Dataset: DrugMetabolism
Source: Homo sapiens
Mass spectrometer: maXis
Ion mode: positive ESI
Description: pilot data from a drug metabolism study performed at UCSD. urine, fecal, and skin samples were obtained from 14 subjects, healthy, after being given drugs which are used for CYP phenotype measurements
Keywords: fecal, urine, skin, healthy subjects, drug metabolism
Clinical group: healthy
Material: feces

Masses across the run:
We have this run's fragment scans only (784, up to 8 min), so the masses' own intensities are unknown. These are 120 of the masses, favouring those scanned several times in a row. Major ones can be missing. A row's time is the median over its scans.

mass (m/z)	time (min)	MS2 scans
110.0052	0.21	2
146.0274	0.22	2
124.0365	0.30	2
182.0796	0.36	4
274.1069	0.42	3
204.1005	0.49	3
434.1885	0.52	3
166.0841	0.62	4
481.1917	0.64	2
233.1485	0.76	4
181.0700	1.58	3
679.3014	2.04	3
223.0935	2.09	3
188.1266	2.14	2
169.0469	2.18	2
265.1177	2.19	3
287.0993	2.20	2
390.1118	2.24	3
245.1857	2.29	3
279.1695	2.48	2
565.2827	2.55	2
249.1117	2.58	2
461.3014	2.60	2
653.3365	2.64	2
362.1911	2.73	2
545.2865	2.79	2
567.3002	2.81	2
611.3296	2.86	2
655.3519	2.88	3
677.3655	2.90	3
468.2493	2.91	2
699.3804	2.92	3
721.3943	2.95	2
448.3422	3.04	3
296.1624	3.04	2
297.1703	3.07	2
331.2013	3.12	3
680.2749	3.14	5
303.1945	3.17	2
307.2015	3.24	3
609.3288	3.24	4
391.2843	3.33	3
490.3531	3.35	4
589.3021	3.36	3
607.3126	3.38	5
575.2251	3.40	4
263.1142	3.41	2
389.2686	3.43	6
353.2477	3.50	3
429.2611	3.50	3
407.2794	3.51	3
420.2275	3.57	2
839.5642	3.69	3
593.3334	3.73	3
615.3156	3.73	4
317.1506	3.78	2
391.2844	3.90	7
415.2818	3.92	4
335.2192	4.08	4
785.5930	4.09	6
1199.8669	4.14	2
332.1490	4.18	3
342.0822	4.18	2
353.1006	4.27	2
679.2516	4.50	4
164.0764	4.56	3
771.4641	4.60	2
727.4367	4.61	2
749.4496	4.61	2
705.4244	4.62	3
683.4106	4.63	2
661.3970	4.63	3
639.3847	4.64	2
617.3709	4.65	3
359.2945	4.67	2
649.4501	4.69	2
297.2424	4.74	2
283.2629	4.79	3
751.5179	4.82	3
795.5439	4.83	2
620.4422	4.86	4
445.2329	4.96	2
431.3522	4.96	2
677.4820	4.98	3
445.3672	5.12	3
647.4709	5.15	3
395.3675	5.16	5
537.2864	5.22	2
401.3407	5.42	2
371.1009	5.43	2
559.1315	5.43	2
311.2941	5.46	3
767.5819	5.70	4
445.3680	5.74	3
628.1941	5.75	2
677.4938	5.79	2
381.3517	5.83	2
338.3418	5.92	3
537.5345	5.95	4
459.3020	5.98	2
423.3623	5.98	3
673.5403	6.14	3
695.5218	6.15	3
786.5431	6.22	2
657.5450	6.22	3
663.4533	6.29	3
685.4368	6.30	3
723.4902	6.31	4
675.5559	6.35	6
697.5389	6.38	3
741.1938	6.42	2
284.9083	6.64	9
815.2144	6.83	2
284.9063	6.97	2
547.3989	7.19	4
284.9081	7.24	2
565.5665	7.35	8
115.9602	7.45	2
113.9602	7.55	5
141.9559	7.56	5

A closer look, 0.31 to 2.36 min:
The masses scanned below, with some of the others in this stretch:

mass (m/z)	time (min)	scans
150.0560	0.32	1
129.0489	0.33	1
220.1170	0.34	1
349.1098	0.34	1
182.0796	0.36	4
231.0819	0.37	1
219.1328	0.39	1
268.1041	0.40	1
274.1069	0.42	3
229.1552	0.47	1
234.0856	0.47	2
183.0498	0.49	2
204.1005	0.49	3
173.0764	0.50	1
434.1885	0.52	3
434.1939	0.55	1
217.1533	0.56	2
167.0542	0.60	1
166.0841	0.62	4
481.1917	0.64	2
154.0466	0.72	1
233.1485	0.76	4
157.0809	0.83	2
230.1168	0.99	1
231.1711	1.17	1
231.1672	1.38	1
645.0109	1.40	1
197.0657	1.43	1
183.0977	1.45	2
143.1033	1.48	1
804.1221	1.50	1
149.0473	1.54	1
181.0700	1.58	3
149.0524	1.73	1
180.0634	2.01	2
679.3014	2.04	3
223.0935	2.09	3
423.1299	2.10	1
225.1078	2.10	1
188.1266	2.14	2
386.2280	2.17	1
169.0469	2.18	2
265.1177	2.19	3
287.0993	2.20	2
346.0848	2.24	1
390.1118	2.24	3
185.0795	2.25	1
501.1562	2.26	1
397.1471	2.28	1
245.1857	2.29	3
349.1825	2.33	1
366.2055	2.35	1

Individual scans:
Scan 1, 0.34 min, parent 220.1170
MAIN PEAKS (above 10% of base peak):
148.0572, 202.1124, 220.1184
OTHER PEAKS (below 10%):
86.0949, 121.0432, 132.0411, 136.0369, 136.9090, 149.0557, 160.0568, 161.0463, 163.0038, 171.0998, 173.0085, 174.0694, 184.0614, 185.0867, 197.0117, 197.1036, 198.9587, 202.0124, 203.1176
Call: The ion is C10H14N5O+. This scan alone may not settle the call.

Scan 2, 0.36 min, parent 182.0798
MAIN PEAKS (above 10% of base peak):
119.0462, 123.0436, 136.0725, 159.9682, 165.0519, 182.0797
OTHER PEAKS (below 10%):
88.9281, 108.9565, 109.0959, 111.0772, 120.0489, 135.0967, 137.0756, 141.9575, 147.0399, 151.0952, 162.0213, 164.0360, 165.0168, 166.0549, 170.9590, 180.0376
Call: Mass differences fit NH3 to 165.0519. The ion is C9H12NO3+. This scan alone may not settle the call.

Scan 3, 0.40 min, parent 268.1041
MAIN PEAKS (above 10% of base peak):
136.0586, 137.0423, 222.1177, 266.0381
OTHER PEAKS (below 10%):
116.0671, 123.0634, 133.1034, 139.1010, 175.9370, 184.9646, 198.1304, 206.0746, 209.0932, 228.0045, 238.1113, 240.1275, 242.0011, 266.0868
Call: [M+H]+ of C10H13N5O4; a weak lead is Adenosine, Nc1ncnc2c1ncn2C1OC(CO)C(O)C1O or something close to it. Estimated probability 0.57. Likely class: Purine nucleosides.
Chance of each structure for C10H13N5O4 [M+H]+: 0.23 Adenosine, Nc1ncnc2c1ncn2C1OC(CO)C(O)C1O | 0.77 none of these

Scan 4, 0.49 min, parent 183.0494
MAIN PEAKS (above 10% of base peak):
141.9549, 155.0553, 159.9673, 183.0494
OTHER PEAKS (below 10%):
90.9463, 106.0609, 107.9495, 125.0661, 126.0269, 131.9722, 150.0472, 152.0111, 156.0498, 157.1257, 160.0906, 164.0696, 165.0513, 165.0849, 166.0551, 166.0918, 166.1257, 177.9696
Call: Mass differences fit CO to 155.0553. Ion formula probably C6H7N4O3+. This scan alone may not settle the call.

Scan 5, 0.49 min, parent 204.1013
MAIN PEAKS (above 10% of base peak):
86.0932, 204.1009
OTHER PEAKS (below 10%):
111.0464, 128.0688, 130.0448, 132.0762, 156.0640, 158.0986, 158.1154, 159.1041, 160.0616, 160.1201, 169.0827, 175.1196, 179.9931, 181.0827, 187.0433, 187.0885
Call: Ion formula probably C12H14NO2+. This scan alone may not settle the call.

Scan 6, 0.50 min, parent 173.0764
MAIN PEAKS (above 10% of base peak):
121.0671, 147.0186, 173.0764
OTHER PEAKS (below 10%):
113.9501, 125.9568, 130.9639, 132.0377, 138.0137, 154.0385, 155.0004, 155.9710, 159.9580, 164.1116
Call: Ion formula probably C6H14NaO4+. This ion alone may not settle the call.

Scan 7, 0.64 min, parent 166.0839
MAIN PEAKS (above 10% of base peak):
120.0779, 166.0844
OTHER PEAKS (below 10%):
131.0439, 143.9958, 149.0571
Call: Mass differences fit CH2O2 to 120.0779. Ranked ion formulas (unconfirmed): C7H13NNaO2+, score 0.12. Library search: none.

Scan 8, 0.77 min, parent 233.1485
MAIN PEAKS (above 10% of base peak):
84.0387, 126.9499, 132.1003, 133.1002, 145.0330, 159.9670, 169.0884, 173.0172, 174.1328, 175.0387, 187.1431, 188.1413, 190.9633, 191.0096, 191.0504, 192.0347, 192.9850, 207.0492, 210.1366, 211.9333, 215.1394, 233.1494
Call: Mass differences fit CH2O2 to 187.1431. Peaks explained: 215.1394 C10H19N2O3+, 187.1431 C9H19N2O2+, 132.1003 C6H14NO2+. Ion formula probably C10H21N2O4+.

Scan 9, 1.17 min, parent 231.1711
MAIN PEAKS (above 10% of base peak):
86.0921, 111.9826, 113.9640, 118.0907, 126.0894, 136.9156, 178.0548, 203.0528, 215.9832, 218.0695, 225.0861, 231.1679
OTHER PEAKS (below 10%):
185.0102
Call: Ion formula probably C11H23N2O3+. This scan alone may not settle the call. Much of the strong signal is not assigned to this ion.

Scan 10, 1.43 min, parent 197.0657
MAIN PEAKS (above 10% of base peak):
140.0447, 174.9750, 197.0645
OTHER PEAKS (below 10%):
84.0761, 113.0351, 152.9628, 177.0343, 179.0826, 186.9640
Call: Ion formula probably C7H9N4O3+. This scan alone may not settle the call.

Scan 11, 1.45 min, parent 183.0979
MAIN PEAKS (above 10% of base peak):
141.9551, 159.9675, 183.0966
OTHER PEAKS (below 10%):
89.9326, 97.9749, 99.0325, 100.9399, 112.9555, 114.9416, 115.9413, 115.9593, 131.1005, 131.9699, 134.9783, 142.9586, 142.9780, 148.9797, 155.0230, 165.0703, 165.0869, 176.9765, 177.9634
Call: Likely inorganic or metal-containing ion. This scan alone may not settle the call. Estimated probability 0.77.

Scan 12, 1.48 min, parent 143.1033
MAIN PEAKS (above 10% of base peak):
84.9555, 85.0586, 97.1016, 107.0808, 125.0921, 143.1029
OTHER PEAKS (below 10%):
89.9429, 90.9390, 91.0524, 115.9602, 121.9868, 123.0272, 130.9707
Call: Mass differences fit H2O to 125.0921, 2 H2O to 107.0808. Ion formula probably C6H16NaO2+. This ion alone may not settle the call. Estimated probability 0.77.

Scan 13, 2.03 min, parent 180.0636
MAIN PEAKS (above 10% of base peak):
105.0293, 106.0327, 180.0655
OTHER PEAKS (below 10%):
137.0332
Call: Ion formula probably C9H10NO3+. This scan alone may not settle the call. Much of the strong signal is not assigned to this ion.

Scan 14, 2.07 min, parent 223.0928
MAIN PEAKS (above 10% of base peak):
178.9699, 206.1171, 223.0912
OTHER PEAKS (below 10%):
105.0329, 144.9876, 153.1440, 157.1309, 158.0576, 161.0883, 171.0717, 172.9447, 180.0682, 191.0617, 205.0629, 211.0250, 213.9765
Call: Ion formula probably C10H16NaO4+. This scan alone may not settle the call.

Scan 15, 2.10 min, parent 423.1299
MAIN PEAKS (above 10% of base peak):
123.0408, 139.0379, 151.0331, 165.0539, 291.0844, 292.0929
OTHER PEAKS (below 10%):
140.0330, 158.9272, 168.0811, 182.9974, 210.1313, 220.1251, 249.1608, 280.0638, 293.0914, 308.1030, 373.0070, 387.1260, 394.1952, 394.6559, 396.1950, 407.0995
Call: Mass differences fit C5H8O4 to 291.0844. Assigned product ions: 291.0844 C15H15O6+, 139.0379 C7H7O3+. [M+H]+ of C20H22O10; a weak lead is Oc1ccc(C2Oc3cc(OC4OCC(O)C(O)C4O)cc(O)c3CC2O)cc1O or something close to it. Estimated probability 0.57. Likely class: Flavonoids.
Chance of each structure for C20H22O10 [M+H]+: 0.23 Oc1ccc(C2Oc3cc(OC4OCC(O)C(O)C4O)cc(O)c3CC2O)cc1O | 0.05 OCC1OC(Oc2cc(O)c3c(c2)OC(c2ccc(O)c(O)c2)C(O)C3)C(O)C1O | 0.04 Oc1cc(OC2OCC(O)C(O)C2O)c2c(c1)OC(c1ccc(O)c(O)c1)C(O)C2 | 0.03 Oc1cc(O)c2c(c1)OC(c1ccc(O)c(O)c1)C(OC1OCC(O)C(O)C1O)C2 | 0.65 none of these

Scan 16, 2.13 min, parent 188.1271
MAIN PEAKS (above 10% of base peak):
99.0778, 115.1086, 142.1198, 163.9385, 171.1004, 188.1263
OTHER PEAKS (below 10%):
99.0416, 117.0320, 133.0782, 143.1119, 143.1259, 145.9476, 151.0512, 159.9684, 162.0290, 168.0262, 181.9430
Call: Mass differences fit NH3 to 171.1004, CH2O2 to 142.1198. Ion formula probably C9H18NO3+. This scan alone may not settle the call.

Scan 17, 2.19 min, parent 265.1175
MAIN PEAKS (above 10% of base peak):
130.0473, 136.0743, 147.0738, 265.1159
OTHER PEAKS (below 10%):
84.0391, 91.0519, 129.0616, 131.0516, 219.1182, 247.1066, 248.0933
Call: Mass differences fit C5H7NO3 to 136.0743. C13H16N2O4, seen as [M+H]+; assigned to Phenylacetylglutamine, NC(=O)CCC(NC(=O)Cc1ccccc1)C(=O)O. Much of the strong signal is not assigned to this ion.

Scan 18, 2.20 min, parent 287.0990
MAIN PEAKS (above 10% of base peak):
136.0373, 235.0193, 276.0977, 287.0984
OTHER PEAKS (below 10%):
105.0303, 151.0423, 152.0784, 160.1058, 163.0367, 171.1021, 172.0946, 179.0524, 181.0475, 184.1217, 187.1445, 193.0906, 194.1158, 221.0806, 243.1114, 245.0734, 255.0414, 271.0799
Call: Comes out with scan 17, and the two masses fit one molecule, C13H16N2O4, as [M+H]+ there and [M+Na]+ here. So this ion is probably C13H16N2NaO4+.

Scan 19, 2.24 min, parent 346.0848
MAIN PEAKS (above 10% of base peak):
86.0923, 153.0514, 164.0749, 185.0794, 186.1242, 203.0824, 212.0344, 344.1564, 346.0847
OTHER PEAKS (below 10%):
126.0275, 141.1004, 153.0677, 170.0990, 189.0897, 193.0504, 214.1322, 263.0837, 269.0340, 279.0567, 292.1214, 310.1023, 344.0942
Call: The ion is C16H16N3O4S+. This scan alone may not settle the call.

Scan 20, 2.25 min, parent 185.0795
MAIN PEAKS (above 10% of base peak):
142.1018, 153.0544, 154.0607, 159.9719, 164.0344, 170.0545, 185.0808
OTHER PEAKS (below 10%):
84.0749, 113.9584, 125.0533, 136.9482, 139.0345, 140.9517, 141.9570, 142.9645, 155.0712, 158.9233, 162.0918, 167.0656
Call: Peaks explained: 155.0712 C8H11O3+, 153.0544 C8H9O3+. Ion C9H13O4+, likely [M+H]+ of C9H12O4; structure open.

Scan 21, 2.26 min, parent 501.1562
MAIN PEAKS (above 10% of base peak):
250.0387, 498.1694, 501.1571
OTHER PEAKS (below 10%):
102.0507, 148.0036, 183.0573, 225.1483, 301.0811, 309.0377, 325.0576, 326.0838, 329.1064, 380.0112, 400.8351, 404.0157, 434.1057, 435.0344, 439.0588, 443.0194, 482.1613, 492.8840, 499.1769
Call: Ion formula probably C20H30NaO13+. This scan alone may not settle the call.

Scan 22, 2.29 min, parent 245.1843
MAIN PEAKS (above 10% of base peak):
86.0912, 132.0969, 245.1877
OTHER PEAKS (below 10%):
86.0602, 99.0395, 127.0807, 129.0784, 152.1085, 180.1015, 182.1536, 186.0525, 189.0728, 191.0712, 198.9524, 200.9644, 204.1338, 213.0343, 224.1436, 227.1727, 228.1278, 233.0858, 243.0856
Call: The ion is C12H25N2O3+. This scan alone may not settle the call. Much of the strong signal is not assigned to this ion.

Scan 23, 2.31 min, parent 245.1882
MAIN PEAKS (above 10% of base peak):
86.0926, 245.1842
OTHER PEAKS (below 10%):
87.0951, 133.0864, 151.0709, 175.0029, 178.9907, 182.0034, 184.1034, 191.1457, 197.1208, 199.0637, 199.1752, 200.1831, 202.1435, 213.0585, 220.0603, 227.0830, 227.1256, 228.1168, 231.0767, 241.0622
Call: The ion is C12H25N2O3+. This scan alone may not settle the call. Much of the strong signal is not assigned to this ion.

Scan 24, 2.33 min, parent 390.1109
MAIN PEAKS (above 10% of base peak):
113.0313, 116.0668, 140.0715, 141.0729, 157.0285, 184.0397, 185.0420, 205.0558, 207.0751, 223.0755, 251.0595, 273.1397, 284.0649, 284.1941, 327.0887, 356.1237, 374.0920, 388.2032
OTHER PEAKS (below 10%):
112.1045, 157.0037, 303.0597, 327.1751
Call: Mass differences fit H2S to 356.1237. Peaks explained: 356.1237 C18H18N3O5+, 207.0751 C10H11N2O3+. [M+H]+ of C18H19N3O5S; probably cefprozil, CC=CC1=C(C(=O)O)N2C(=O)C(NC(=O)C(N)c3ccc(O)cc3)C2SC1 or a near isomer. Estimated probability 0.81.

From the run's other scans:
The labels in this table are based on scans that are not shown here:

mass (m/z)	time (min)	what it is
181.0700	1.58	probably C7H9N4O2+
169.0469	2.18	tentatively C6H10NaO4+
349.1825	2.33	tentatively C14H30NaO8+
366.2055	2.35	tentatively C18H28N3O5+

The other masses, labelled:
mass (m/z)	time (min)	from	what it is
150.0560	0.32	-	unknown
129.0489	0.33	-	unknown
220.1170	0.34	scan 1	probably C10H14N5O+
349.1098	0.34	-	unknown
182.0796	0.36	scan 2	probably C9H12NO3+
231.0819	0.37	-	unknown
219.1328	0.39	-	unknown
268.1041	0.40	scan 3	tentatively Adenosine or an isomer, C10H13N5O4 [M+H]+
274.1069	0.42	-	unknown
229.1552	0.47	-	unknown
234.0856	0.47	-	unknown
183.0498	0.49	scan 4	tentatively C6H7N4O3+
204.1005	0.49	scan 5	tentatively C12H14NO2+
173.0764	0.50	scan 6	tentatively C6H14NaO4+
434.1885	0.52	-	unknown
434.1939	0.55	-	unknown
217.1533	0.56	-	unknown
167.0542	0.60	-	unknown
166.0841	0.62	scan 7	unknown
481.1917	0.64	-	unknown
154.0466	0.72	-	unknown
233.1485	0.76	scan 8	tentatively C10H21N2O4+
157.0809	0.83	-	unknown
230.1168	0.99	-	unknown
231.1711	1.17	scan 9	tentatively C11H23N2O3+ (the spectrum may be mixed)
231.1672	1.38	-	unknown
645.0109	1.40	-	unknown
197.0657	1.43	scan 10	tentatively C7H9N4O3+
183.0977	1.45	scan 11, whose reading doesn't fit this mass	unknown
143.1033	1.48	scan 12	tentatively C6H16NaO2+
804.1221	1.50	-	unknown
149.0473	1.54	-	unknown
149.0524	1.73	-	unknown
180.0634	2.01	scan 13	tentatively C9H10NO3+ (the spectrum may be mixed)
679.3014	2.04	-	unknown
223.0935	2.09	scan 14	tentatively C10H16NaO4+
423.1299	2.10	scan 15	tentatively Oc1ccc(C2Oc3cc(OC4OCC(O)C(O)C4O)cc(O)c3CC2O)cc1O or an isomer, C20H22O10 [M+H]+
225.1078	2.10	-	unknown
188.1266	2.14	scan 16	tentatively C9H18NO3+
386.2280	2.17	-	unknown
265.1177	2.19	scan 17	likely Phenylacetylglutamine, C13H16N2O4 [M+H]+ (the spectrum may be mixed)
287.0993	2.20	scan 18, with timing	probably [M+Na]+ of the molecule that gives 265.1177 (likely Phenylacetylglutamine)
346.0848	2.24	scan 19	probably C16H16N3O4S+
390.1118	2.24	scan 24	likely cefprozil or an isomer, C18H19N3O5S [M+H]+
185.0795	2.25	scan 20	probably C9H12O4 [M+H]+
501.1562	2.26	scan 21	tentatively C20H30NaO13+
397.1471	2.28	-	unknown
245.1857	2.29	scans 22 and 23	probably C12H25N2O3+ (the spectrum may be mixed)

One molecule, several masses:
- At 2.19 min, 2 masses probably come from one molecule, likely Phenylacetylglutamine (C13H16N2O4): 265.1177 [M+H]+ and 287.0993 [M+Na]+.